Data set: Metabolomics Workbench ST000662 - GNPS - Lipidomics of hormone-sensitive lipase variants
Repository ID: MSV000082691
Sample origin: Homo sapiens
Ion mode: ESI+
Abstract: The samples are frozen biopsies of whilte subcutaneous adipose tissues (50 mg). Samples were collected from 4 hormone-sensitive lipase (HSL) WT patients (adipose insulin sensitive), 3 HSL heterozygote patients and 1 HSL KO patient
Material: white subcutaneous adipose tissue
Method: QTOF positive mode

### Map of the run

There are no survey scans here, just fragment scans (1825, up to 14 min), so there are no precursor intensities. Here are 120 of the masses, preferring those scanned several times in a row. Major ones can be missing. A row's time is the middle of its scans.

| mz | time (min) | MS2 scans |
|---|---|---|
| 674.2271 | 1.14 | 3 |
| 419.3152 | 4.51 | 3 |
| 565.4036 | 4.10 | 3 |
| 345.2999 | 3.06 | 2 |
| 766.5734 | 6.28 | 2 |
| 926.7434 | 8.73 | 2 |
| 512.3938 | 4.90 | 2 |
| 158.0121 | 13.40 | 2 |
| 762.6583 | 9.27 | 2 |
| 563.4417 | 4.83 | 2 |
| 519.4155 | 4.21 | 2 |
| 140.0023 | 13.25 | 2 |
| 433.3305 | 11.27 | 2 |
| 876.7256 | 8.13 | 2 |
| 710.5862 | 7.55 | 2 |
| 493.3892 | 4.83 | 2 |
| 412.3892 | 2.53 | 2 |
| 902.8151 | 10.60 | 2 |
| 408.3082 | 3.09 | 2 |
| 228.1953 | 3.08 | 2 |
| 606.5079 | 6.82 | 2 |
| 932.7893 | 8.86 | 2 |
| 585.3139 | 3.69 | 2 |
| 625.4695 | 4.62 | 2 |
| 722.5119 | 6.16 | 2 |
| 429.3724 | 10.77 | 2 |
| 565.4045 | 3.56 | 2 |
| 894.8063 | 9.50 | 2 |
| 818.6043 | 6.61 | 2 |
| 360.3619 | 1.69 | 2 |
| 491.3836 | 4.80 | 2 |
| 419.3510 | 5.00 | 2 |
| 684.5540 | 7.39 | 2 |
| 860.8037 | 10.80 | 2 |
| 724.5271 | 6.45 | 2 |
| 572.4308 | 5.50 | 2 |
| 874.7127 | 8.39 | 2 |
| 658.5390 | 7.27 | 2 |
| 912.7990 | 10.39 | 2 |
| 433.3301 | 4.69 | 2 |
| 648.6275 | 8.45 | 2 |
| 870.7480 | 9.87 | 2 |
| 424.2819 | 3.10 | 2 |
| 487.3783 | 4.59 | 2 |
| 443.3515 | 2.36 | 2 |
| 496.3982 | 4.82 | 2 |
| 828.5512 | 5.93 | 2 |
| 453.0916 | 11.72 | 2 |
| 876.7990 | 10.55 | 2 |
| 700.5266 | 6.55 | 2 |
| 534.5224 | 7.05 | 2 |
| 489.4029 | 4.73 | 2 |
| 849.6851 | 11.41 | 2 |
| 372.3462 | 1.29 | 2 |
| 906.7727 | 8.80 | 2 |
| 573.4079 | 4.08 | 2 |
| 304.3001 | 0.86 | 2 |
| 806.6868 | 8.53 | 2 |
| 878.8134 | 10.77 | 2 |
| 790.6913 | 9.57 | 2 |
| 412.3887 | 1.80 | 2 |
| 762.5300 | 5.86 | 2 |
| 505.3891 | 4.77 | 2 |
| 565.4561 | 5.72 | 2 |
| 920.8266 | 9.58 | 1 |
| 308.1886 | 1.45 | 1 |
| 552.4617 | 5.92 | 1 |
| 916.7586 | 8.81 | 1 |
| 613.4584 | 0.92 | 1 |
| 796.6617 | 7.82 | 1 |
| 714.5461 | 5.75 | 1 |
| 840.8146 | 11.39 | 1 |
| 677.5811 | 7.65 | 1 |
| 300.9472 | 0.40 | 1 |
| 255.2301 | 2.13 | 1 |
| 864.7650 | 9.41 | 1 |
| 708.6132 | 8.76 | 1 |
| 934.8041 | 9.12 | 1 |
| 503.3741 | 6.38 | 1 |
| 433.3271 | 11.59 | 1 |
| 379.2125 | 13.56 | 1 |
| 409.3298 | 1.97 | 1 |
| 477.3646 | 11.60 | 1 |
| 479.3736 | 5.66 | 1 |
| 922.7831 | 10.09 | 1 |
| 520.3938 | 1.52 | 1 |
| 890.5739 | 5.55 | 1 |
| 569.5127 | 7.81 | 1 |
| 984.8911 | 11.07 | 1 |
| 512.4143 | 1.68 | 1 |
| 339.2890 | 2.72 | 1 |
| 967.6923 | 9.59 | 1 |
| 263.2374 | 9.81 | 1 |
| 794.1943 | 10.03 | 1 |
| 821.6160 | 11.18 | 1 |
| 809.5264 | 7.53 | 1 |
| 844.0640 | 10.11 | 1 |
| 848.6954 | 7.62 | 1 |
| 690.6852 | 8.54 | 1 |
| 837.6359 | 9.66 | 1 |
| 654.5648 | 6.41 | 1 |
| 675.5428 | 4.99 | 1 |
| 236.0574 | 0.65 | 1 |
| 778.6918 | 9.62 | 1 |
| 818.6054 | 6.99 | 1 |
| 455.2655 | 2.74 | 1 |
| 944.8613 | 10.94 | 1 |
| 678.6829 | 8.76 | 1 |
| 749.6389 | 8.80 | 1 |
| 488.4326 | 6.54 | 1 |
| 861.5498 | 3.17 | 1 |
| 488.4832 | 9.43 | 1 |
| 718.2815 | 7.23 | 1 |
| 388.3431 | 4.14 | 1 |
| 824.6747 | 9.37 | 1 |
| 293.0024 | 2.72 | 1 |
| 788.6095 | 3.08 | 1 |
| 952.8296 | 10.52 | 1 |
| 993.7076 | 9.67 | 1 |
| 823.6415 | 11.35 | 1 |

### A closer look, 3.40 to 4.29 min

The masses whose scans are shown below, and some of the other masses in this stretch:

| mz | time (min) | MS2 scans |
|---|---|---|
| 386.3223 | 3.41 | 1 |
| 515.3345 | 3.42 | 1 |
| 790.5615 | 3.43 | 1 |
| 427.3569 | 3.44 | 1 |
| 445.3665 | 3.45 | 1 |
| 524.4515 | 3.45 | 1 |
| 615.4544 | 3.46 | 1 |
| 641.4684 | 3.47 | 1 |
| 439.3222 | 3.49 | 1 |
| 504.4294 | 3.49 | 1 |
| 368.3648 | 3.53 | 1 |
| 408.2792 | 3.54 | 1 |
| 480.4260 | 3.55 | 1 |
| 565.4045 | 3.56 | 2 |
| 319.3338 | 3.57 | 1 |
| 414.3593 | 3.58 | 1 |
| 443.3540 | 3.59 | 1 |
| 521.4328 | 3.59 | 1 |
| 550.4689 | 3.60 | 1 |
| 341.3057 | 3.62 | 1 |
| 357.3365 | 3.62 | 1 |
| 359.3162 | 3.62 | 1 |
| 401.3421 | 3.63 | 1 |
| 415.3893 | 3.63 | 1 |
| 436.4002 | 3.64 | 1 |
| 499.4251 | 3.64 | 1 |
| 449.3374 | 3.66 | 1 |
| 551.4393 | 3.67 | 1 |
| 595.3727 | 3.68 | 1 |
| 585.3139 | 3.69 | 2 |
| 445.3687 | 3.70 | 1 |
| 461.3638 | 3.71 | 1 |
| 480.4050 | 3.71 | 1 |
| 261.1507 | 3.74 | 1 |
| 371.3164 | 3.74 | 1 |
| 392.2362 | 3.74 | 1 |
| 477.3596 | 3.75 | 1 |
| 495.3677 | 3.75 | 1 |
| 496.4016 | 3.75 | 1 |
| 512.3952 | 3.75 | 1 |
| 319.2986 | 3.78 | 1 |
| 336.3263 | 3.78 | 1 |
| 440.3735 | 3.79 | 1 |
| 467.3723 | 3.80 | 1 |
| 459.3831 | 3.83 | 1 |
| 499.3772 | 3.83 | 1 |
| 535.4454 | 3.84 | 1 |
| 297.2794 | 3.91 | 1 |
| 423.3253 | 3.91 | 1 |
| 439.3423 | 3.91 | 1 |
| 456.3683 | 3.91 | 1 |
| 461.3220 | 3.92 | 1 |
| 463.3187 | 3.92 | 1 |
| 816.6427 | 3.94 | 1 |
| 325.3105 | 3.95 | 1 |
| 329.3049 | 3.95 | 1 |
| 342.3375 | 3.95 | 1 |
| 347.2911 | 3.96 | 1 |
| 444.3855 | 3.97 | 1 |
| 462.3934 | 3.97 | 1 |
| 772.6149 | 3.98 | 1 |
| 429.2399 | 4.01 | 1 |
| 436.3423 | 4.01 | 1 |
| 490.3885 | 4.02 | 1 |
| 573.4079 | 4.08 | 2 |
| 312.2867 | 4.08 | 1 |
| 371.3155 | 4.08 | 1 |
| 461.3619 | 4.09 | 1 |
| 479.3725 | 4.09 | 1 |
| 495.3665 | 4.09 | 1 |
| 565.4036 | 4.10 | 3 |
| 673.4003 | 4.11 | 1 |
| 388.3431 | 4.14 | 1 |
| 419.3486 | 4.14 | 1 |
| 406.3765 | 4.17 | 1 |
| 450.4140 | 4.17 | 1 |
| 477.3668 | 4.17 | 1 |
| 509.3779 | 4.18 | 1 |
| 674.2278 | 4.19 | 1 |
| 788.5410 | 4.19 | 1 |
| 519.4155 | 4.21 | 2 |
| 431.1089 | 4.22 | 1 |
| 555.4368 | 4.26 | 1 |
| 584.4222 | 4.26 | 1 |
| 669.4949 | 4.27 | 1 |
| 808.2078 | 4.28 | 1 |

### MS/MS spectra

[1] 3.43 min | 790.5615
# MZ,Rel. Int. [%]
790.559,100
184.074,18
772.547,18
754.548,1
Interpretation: Best ion formula, uncertain: C42H81NO10P+. Class: Glycerophospholipids. A better scan would help confirm this.
Assigned peaks: 184.074 = C5H15NO4P+; 772.547 = C42H79NO9P+ (H2O lost); 790.559 = C42H81NO10P+ precursor

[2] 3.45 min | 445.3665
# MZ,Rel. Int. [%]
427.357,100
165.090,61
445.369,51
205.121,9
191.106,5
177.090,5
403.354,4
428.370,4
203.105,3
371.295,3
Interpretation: Ion formula C29H49O3+; adduct and structure open. Class: Prenol lipids.
Assigned peaks: 165.090 = C10H13O2+; 177.090 = C11H13O2+; 191.106 = C12H15O2+; 205.121 = C13H17O2+; 427.357 = C29H47O2+ (H2O lost); 445.369 = C29H49O3+ precursor

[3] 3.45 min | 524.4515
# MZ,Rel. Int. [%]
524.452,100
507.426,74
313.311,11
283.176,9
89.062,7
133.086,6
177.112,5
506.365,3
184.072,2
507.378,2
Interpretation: [M+NH4]+ of C28H58O7; a weak lead is CCCCCCCCCCCCCCCCOCCOCCOCCOCCOCCOCCO or something close to it. Class: Organooxygen compounds.
Assigned peaks: 283.176 = C12H27O7+; 507.426 = C28H59O7+ (NH3 lost); 524.452 = C28H62NO7+ precursor

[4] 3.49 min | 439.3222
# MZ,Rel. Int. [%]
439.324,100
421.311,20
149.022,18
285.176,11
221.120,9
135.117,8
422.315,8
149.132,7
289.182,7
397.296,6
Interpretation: Fragments with one fitting formula: 149.132 C11H17+, 135.117 C10H15+.

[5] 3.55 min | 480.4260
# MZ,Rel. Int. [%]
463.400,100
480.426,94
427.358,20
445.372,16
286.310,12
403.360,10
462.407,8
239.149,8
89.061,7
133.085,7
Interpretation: Likely formula C26H54O6 ([M+NH4]+, ion C26H58NO6+). A better scan would help confirm this.
Assigned peaks: 239.149 = C10H23O6+; 286.310 = C18H40NO+; 463.400 = C26H55O6+ (NH3 lost); 480.426 = C26H58NO6+ precursor
Possible structures for C26H54O6 [M+NH4]+ (probability): 0.40 2-[2-[2-[2-(2-hexadecoxyethoxy)ethoxy]ethoxy]ethoxy]ethanol, CCCCCCCCCCCCCCCCOCCOCCOCCOCCOCCO; 0.60 none of these

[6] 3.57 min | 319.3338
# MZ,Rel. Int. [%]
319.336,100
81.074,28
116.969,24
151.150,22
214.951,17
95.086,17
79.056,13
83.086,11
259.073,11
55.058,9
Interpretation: Fragments with one fitting formula: 95.086 C7H11+, 83.086 C6H11+.

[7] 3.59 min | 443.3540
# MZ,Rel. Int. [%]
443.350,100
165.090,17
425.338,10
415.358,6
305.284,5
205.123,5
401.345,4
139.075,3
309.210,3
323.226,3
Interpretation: Best ion formula, uncertain: C29H47O3+. A better scan would help confirm this.

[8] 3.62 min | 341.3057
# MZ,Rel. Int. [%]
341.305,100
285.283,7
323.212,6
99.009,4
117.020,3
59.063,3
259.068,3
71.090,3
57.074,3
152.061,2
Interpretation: Best ion formula, uncertain: C21H41O3+. A better scan would help confirm this.

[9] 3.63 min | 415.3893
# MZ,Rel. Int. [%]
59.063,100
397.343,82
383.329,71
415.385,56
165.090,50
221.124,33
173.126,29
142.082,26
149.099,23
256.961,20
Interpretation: Unknown.

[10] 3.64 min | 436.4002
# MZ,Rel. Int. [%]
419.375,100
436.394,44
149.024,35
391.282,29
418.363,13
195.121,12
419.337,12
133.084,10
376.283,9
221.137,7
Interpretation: Likely formula C24H50O5 ([M+NH4]+, ion C24H54NO5+).

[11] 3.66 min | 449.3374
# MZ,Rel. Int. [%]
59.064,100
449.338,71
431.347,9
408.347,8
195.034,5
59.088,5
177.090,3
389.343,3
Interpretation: Best ion formula, uncertain: C29H46NaO2+. This ion alone may not settle the call. Much of the strong signal is not assigned to this ion.

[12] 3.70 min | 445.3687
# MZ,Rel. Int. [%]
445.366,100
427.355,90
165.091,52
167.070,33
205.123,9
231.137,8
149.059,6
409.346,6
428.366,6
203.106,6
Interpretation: Ion formula C29H49O3+; adduct and structure open.
Assigned peaks: 149.059 = C9H9O2+; 165.091 = C10H13O2+; 167.070 = C9H11O3+; 203.106 = C13H15O2+; 205.123 = C13H17O2+; 231.137 = C15H19O2+; 409.346 = C29H45O+ (2 H2O lost); 427.355 = C29H47O2+ (H2O lost); 445.366 = C29H49O3+ precursor
Possible structures for C29H48O3 [M+H]+ (probability): 0.09 Cc1c(C)c2c(c(C)c1O)CCC(C)(CCCC(C)CCCC(C)CCCC(C)C=O)O2 (in silico); 0.03 CC(C)=CCCC(C)CCCC(C)CCCC(C)(O)CCC1=C(C)C(=O)C(C)=C(C)C1=O; 0.88 none of these

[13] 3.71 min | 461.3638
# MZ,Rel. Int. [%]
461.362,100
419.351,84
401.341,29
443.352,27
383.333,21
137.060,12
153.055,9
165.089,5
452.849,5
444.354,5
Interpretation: Ion formula C29H49O4+; adduct and structure open.
Assigned peaks: 137.060 = C8H9O2+; 153.055 = C8H9O3+; 383.333 = C27H43O+ (C2H6O3 lost); 401.341 = C27H45O2+ (C2H4O2 lost); 419.351 = C27H47O3+ (C2H2O lost); 443.352 = C29H47O3+ (H2O lost); 461.362 = C29H49O4+ precursor

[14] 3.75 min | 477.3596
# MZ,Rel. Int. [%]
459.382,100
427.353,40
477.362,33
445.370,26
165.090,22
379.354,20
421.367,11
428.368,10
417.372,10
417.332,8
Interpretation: Best ion formula, uncertain: C29H49O5+. Possibly formed in the source.

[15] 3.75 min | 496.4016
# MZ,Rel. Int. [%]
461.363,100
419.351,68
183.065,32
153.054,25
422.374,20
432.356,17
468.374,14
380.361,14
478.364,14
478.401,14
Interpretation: Best ion formula, uncertain: C29H54NO5+.
Assigned peaks: 153.054 = C8H9O3+; 183.065 = C9H11O4+; 419.351 = C27H47O3+ (C2H7NO2 lost); 461.363 = C29H49O4+ (H2O + NH3 lost); 478.364 = C29H50O5+•

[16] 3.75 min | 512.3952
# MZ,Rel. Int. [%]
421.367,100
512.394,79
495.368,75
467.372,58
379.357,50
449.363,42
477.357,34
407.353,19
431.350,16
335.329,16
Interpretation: Likely formula C29H50O6 ([M+NH4]+, ion C29H54NO6+).
Assigned peaks: 335.329 = C23H43O+; 379.357 = C25H47O2+; 407.353 = C26H47O3+; 421.367 = C27H49O3+ (C2H5NO3 lost); 431.350 = C28H47O3+; 449.363 = C28H49O4+ (CH5NO2 lost); 467.372 = C28H51O5+ (CH3NO lost); 477.357 = C29H49O5+ (H2O + NH3 lost); 495.368 = C29H51O6+ (NH3 lost); 512.394 = C29H54NO6+ precursor

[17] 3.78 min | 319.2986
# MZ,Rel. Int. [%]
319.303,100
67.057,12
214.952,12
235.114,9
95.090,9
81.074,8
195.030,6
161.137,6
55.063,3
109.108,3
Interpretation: Ion formula C22H39O+; adduct and structure open. This ion alone may not settle the call.

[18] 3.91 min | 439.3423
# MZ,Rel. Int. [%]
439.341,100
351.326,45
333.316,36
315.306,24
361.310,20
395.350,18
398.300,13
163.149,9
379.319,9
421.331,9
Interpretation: Ion formula C26H47O5+; adduct and structure open.
Assigned peaks: 163.149 = C12H19+; 315.306 = C23H39+; 333.316 = C23H41O+; 351.326 = C23H43O2+ (C3H4O3 lost); 361.310 = C24H41O2+ (C2H6O3 lost); 379.319 = C24H43O3+ (C2H4O2 lost); 421.331 = C26H45O4+ (H2O lost); 439.341 = C26H47O5+ precursor

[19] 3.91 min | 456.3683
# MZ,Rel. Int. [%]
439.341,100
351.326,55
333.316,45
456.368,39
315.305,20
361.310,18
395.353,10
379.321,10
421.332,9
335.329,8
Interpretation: Likely formula C26H46O5 ([M+NH4]+, ion C26H50NO5+). Class: Fatty Acyls.
Assigned peaks: 315.305 = C23H39+; 333.316 = C23H41O+; 335.329 = C23H43O+; 351.326 = C23H43O2+; 361.310 = C24H41O2+; 379.321 = C24H43O3+ (C2H7NO2 lost); 395.353 = C25H47O3+ (CH3NO2 lost); 421.332 = C26H45O4+ (H2O + NH3 lost); 439.341 = C26H47O5+ (NH3 lost); 456.368 = C26H50NO5+ precursor
Possible structures for C26H46O5 [M+NH4]+ (probability): 0.46 CCCCCCCCCCCCCCCCCC=C1CC(CO)(COC(C)=O)OC1=O; 0.54 none of these

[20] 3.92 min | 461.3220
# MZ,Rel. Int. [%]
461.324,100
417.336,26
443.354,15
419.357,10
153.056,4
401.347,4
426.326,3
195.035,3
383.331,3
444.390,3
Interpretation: Elutes with scan 19, and together they fit one molecule, C26H46O5, as [M+NH4]+ there and [M+Na]+ here. The ion is then C26H46NaO5+.

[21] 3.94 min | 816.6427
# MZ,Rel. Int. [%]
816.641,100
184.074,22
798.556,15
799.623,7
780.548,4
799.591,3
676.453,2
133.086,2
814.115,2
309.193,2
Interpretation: phosphatidylcholine; PC 38:1; C46H90NO8P; [M+H]+.
Assigned peaks: 184.074 = C5H15NO4P+; 799.623 = C46H88O8P+ (NH3 lost); 816.641 = C46H91NO8P+ precursor

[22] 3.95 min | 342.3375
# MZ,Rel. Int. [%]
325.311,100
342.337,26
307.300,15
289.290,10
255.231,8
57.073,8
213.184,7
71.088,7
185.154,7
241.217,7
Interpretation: Ion formula C21H44NO2+; adduct and structure open.
Assigned peaks: 185.154 = C11H21O2+; 213.184 = C13H25O2+; 241.217 = C15H29O2+; 255.231 = C16H31O2+ (C5H13N lost); 289.290 = C21H37+ (2 H2O + NH3 lost); 307.300 = C21H39O+ (H2O + NH3 lost); 325.311 = C21H41O2+ (NH3 lost); 342.337 = C21H44NO2+ precursor
Possible structures for C21H40O2 [M+NH4]+ (probability): 0.10 10-[(1R,2S)-2-octylcyclopropyl]decanoic acid, CCCCCCCCC1CC1CCCCCCCCCC(=O)O; 0.90 none of these

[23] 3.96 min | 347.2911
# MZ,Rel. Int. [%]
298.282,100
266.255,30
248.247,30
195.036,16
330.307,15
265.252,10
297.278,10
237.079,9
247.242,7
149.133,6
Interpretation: Unassigned.

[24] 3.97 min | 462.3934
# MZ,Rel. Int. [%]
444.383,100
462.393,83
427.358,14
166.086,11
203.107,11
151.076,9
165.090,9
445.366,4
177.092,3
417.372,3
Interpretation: Best ion formula, uncertain: C29H52NO3+.
Assigned peaks: 151.076 = C9H11O2+; 165.090 = C10H13O2+; 166.086 = C9H12NO2+; 203.107 = C13H15O2+; 427.358 = C29H47O2+ (H2O + NH3 lost); 444.383 = C29H50NO2+ (H2O lost); 445.366 = C29H49O3+ (NH3 lost); 462.393 = C29H52NO3+ precursor

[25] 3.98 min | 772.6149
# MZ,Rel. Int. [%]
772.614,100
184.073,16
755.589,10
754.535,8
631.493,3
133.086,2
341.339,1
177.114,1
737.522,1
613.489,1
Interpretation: Neutral losses: NH3 to 755.589.

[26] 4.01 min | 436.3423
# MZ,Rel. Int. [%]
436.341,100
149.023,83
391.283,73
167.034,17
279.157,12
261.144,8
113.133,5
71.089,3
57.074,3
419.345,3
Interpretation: Likely formula C26H42O4 ([M+NH4]+, ion C26H46NO4+). Class: Benzene and substituted derivatives.
Assigned peaks: 113.133 = C8H17+; 149.023 = C8H5O3+; 167.034 = C8H7O4+; 391.283 = C24H39O4+ (C2H7N lost); 436.341 = C26H46NO4+ precursor

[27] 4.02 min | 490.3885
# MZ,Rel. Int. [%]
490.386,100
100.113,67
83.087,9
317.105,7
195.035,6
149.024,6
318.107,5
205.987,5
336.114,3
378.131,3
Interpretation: Likely formula C30H51NO4 ([M+H]+, ion C30H52NO4+). A better scan would help confirm this.
Assigned peaks: 100.113 = C6H14N+; 149.024 = C8H5O3+; 490.386 = C30H52NO4+ precursor

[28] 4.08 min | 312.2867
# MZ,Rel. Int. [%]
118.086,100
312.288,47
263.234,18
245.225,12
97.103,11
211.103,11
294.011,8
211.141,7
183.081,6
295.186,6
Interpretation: Best ion formula, uncertain: C19H38NO2+. A better scan would help confirm this.
Assigned peaks: 118.086 = C5H12NO2+; 312.288 = C19H38NO2+ precursor

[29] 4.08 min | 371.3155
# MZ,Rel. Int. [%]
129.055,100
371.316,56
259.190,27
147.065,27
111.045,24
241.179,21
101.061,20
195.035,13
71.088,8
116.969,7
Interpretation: Di(2-ethylhexyl) adipate, C22H42O4, [M+H]+, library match (level 2). SMILES CCCCC(CC)COC(=O)CCCCC(=O)OCC(CC)CCCC.
Assigned peaks: 101.061 = C5H9O2+; 111.045 = C6H7O2+; 129.055 = C6H9O3+; 147.065 = C6H11O4+; 241.179 = C14H25O3+ from *C(=O)CCCCC(=O)OCC(CC)CCCC; 259.190 = C14H27O4+ from *OC(=O)CCCCC(=O)OCC(CC)CCCC; 371.316 = C22H43O4+ precursor

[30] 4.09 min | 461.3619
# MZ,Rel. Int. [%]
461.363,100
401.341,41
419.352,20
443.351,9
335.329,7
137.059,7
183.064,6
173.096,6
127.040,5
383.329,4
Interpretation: Ion formula C29H49O4+; adduct and structure open.
Assigned peaks: 127.040 = C6H7O3+; 137.059 = C8H9O2+; 173.096 = C12H13O+; 183.064 = C9H11O4+; 383.329 = C27H43O+ (C2H6O3 lost); 401.341 = C27H45O2+ (C2H4O2 lost); 419.352 = C27H47O3+ (C2H2O lost); 443.351 = C29H47O3+ (H2O lost); 461.363 = C29H49O4+ precursor

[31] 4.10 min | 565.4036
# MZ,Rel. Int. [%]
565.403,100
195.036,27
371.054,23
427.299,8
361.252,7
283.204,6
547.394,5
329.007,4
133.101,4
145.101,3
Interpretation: Best ion formula, uncertain: C40H53O2+.

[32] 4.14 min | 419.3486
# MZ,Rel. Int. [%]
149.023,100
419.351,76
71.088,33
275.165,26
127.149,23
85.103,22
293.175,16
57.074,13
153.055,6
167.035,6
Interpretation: Best ion formula, uncertain: C27H47O3+. Possibly formed in the source.

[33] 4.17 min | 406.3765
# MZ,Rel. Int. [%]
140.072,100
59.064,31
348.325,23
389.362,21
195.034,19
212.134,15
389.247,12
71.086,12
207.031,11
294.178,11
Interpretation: Fragments with one fitting formula: 140.072 C7H10NO2+, 71.086 C5H11+.

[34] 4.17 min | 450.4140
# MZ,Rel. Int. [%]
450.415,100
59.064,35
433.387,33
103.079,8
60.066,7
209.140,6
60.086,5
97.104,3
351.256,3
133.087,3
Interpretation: Neutral losses: NH3 to 433.387. Fragments with one fitting formula: 133.087 C6H13O3+.

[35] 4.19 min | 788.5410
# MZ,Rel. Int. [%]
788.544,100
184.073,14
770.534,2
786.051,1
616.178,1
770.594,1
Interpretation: Likely formula C42H78NO10P ([M+H]+, ion C42H79NO10P+). Class: Glycerophospholipids.
Assigned peaks: 184.073 = C5H15NO4P+; 770.534 = C42H77NO9P+ (H2O lost); 788.544 = C42H79NO10P+ precursor

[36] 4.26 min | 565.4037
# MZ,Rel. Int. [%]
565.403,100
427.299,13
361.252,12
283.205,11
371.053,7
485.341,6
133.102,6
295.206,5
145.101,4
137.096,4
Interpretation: Ion formula C40H53O2+; adduct and structure open. Class: Prenol lipids.
Assigned peaks: 133.102 = C10H13+; 137.096 = C9H13O+; 145.101 = C11H13+; 283.205 = C20H27O+; 295.206 = C21H27O+; 361.252 = C26H33O+; 427.299 = C31H39O+; 485.341 = C34H45O2+ (C6H8 lost); 565.403 = C40H53O2+ precursor

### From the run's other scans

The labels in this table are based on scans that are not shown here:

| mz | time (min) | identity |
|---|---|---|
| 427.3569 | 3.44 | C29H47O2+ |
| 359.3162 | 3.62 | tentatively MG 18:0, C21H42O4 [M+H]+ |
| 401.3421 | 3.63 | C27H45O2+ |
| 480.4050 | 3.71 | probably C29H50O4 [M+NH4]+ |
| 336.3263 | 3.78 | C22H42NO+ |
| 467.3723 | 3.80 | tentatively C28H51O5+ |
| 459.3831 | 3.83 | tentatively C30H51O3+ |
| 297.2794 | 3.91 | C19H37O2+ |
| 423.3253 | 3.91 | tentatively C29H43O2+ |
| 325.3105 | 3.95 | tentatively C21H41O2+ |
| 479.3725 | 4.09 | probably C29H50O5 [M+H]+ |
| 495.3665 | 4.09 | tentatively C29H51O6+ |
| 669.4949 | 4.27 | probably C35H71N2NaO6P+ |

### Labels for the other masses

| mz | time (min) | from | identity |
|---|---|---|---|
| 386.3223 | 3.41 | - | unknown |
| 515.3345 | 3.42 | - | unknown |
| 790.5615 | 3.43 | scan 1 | tentatively C42H81NO10P+ |
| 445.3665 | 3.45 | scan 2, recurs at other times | C29H49O3+ (perhaps background, or a peak's tail) |
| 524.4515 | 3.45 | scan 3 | tentatively CCCCCCCCCCCCCCCCOCCOCCOCCOCCOCCOCCO or an isomer, C28H58O7 [M+NH4]+, usually a lab contaminant |
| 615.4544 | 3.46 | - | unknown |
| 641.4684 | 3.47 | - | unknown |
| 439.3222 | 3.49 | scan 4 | unknown |
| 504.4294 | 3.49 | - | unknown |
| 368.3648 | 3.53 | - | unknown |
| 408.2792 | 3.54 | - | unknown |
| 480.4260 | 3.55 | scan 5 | probably C26H54O6 [M+NH4]+ |
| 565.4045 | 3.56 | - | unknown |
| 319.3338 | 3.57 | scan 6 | unknown |
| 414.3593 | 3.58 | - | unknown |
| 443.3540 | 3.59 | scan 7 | tentatively C29H47O3+ |
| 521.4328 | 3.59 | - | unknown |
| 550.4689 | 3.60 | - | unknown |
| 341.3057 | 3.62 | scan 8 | tentatively C21H41O3+ |
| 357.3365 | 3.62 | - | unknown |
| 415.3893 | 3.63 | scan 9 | unknown |
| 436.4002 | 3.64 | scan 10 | probably C24H50O5 [M+NH4]+ |
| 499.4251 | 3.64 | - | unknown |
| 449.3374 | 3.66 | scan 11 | tentatively C29H46NaO2+ (the spectrum may be mixed) |
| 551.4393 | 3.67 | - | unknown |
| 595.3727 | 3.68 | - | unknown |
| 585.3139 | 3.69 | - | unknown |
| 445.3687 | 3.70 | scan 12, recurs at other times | C29H49O3+ (perhaps background, or a peak's tail) |
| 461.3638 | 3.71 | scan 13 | C29H49O4+ |
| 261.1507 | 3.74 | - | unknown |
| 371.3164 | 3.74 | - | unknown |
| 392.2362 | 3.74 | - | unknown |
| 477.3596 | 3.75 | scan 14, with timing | probably [M+H-H2O]+ of the molecule that gives 512.3952 (C29H50O6) |
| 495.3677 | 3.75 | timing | probably [M+H]+ of the molecule that gives 512.3952 (C29H50O6) |
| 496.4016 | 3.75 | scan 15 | tentatively C29H54NO5+ |
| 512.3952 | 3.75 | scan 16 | probably C29H50O6 [M+NH4]+ |
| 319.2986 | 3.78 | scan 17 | probably C22H39O+ |
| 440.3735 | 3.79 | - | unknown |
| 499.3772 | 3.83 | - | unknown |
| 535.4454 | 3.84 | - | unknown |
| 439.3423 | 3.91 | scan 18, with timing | probably [M+H]+ of the molecule that gives 456.3683 (C26H46O5) |
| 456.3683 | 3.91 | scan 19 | probably C26H46O5 [M+NH4]+ |
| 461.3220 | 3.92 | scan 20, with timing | probably [M+Na]+ of the molecule that gives 456.3683 (C26H46O5) |
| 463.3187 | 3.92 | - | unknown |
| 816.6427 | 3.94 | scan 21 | PC 38:1, C46H90NO8P [M+H]+ |
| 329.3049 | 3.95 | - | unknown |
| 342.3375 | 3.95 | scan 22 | C21H44NO2+ |
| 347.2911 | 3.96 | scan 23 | unknown |
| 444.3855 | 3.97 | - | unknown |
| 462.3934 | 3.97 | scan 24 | tentatively C29H52NO3+ |
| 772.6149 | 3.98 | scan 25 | unknown |
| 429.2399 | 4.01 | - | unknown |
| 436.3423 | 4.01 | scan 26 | probably C26H42O4 [M+NH4]+ |
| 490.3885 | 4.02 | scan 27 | probably C30H51NO4 [M+H]+ |
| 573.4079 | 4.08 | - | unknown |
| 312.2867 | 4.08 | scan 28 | tentatively C19H38NO2+ |
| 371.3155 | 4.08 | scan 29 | putatively Di(2-ethylhexyl) adipate, C22H42O4 [M+H]+, usually a lab contaminant |
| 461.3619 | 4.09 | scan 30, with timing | probably [M+H-H2O]+ of the molecule that gives 479.3725 (C29H50O5) |
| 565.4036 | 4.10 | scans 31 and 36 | tentatively C40H53O2+ |
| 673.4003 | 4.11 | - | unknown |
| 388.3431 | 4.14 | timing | probably [M+NH4]+ of the molecule that gives 371.3155 (putatively Di(2-ethylhexyl) adipate), usually a lab contaminant |
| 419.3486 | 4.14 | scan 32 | tentatively C27H47O3+ |
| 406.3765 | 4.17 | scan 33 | unknown |
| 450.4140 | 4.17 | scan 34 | unknown |
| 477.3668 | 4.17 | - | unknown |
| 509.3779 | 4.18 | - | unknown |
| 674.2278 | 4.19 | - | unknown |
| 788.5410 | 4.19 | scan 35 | probably C42H78NO10P [M+H]+ |
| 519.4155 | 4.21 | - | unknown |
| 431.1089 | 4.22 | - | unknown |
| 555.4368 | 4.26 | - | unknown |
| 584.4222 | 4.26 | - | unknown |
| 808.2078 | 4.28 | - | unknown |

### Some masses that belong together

- At 3.75 min, 3 masses probably come from one molecule, C29H50O6: 512.3952 [M+NH4]+, 495.3677 [M+H]+ and 477.3596 [M+H-H2O]+.
- At 3.91 min, 3 masses probably come from one molecule, C26H46O5: 456.3683 [M+NH4]+, 439.3423 [M+H]+ and 461.3220 [M+Na]+.
- At 4.08 min, 2 masses probably come from one molecule, putatively Di(2-ethylhexyl) adipate (C22H42O4), usually a lab contaminant: 371.3155 [M+H]+ and 388.3431 [M+NH4]+.
- At 4.09 min, 2 masses probably come from one molecule, C29H50O5: 479.3725 [M+H]+ and 461.3619 [M+H-H2O]+.